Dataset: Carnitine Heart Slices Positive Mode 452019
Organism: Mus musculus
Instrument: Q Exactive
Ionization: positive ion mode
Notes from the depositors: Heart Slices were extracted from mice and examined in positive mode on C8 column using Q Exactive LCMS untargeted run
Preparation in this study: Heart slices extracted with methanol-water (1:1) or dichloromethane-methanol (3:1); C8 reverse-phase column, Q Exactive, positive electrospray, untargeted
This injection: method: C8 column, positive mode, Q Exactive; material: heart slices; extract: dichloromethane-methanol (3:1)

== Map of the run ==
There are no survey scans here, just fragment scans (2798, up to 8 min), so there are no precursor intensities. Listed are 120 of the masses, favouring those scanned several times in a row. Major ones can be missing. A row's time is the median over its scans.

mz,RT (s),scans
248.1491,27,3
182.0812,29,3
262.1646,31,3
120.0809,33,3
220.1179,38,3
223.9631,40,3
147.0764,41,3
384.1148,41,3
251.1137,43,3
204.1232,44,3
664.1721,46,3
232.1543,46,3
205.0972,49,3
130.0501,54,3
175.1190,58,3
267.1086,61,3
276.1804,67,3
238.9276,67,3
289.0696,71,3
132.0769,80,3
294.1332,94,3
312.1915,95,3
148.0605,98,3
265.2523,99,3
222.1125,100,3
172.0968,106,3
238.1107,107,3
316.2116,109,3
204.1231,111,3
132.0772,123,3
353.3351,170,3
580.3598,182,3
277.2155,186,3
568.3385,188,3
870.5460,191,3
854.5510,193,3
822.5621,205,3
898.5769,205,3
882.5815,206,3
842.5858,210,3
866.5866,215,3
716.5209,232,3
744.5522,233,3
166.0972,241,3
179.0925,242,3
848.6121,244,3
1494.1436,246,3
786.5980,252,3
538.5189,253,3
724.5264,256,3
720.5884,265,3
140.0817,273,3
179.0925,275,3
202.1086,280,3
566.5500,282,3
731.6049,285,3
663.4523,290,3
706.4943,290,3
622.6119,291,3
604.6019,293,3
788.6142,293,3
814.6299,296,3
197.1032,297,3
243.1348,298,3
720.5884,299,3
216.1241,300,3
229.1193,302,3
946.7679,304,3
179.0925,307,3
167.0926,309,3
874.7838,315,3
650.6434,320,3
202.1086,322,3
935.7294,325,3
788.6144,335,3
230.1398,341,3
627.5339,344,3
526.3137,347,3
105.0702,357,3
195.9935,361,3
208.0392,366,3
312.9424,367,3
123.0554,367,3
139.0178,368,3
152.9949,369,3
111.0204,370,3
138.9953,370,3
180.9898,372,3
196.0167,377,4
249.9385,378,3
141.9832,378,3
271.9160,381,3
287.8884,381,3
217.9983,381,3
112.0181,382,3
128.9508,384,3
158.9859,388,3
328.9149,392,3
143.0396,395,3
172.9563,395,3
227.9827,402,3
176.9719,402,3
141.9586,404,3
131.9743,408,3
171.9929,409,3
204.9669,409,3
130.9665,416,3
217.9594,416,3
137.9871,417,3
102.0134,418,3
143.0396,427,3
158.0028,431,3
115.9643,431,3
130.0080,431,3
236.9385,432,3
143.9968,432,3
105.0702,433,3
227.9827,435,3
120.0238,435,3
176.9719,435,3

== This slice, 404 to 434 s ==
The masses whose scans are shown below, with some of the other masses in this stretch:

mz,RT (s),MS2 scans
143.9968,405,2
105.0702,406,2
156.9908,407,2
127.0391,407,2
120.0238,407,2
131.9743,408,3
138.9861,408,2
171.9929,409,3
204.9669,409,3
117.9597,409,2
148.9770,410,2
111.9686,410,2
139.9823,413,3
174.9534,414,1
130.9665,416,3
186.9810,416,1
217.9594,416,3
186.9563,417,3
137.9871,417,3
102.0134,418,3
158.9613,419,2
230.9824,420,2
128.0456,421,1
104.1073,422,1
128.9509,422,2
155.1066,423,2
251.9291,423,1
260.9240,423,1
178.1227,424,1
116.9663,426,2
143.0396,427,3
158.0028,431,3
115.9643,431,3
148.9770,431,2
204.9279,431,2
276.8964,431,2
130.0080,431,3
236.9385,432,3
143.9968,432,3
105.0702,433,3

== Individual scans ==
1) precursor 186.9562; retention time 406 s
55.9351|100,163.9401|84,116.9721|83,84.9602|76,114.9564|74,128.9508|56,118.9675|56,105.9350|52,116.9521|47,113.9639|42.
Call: Likely inorganic or metal-containing ion. Confidence 0.80.

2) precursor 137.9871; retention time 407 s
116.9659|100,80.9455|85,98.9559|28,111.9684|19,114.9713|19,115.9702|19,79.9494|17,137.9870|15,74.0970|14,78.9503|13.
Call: Likely inorganic or metal-containing ion. Confidence 0.80.

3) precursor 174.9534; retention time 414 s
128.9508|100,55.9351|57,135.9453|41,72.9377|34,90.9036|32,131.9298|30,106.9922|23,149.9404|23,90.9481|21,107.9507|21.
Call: Likely inorganic or metal-containing ion. Confidence 0.80.

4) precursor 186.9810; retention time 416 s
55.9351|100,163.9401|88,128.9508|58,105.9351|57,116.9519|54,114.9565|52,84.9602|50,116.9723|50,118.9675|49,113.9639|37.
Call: Likely inorganic or metal-containing ion. Confidence 0.80.

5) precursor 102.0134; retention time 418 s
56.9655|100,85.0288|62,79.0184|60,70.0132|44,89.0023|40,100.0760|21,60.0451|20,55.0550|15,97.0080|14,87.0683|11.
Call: Unassigned.

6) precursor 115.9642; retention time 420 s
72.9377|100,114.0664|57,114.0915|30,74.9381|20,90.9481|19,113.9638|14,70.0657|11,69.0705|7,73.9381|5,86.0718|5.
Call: No confident match or formula.

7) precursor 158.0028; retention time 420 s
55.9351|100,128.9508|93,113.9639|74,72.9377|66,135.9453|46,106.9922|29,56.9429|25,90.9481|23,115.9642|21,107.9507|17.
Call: Likely inorganic or metal-containing ion. Confidence 0.80.

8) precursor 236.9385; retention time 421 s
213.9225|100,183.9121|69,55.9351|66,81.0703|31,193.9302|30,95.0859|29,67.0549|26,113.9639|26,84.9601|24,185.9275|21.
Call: Reads as iron adduct ion (FeC7H4N3OCl+). Confidence 0.78.

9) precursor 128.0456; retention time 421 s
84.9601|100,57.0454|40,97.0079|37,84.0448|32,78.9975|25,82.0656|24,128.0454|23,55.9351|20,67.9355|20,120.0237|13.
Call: Best ion formula, uncertain: C4H6N3O2+. The call may need more than this one scan. Some main peaks are unassigned, so the spectrum may be mixed.

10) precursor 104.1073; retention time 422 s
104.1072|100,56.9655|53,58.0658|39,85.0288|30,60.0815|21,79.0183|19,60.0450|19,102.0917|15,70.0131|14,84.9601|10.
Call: Best ion formula, uncertain: C5H14NO+.

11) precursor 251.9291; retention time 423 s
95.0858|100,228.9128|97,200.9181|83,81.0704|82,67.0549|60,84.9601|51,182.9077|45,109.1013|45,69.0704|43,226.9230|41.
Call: Unassigned.

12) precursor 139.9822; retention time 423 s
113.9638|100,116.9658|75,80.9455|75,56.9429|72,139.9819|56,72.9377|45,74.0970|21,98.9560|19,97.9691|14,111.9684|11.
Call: Likely inorganic or metal-containing ion. Confidence 0.80.

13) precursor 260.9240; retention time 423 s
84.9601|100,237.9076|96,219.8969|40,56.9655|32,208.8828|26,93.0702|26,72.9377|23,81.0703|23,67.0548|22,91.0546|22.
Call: Likely inorganic or metal-containing ion. A better scan would help confirm this. Confidence 0.78.

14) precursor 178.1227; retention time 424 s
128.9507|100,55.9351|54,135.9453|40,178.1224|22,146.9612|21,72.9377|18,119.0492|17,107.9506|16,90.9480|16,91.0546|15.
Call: The ion is C11H16NO+. A better scan would help confirm this. Some main peaks are unassigned, so the spectrum may be mixed.

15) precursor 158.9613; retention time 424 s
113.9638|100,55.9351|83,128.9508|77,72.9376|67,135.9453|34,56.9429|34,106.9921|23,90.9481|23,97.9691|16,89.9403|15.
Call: Likely salt cluster ion. Confidence 0.80.

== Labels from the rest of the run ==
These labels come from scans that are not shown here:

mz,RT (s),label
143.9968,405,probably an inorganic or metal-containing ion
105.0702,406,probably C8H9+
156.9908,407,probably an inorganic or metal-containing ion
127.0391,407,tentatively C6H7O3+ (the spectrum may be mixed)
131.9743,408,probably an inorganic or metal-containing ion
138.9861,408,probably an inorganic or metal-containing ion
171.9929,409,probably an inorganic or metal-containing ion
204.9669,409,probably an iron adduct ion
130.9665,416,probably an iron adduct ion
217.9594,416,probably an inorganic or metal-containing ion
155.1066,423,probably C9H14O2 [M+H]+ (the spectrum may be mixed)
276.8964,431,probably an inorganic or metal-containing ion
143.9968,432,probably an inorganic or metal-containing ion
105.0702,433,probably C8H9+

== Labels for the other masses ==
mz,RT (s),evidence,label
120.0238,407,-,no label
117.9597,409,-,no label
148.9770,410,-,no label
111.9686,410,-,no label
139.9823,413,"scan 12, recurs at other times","probably an inorganic or metal-containing ion (perhaps background, or a peak's tail)"
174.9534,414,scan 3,probably an inorganic or metal-containing ion
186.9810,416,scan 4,probably an inorganic or metal-containing ion
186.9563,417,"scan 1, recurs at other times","probably an inorganic or metal-containing ion (perhaps background, or a peak's tail)"
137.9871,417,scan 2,probably an inorganic or metal-containing ion
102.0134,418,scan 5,no label
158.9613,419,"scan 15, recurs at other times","probably a salt cluster ion (perhaps background, or a peak's tail)"
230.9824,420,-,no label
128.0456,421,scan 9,tentatively C4H6N3O2+ (the spectrum may be mixed)
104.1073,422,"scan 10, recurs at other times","tentatively C5H14NO+ (perhaps background, or a peak's tail)"
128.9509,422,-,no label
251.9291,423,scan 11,no label
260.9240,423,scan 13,probably an inorganic or metal-containing ion
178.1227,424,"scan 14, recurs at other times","probably C11H16NO+ (the spectrum may be mixed) (perhaps background, or a peak's tail)"
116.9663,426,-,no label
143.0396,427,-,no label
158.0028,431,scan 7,probably an inorganic or metal-containing ion
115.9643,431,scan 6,no label
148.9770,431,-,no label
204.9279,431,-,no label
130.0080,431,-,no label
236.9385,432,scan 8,probably an iron adduct ion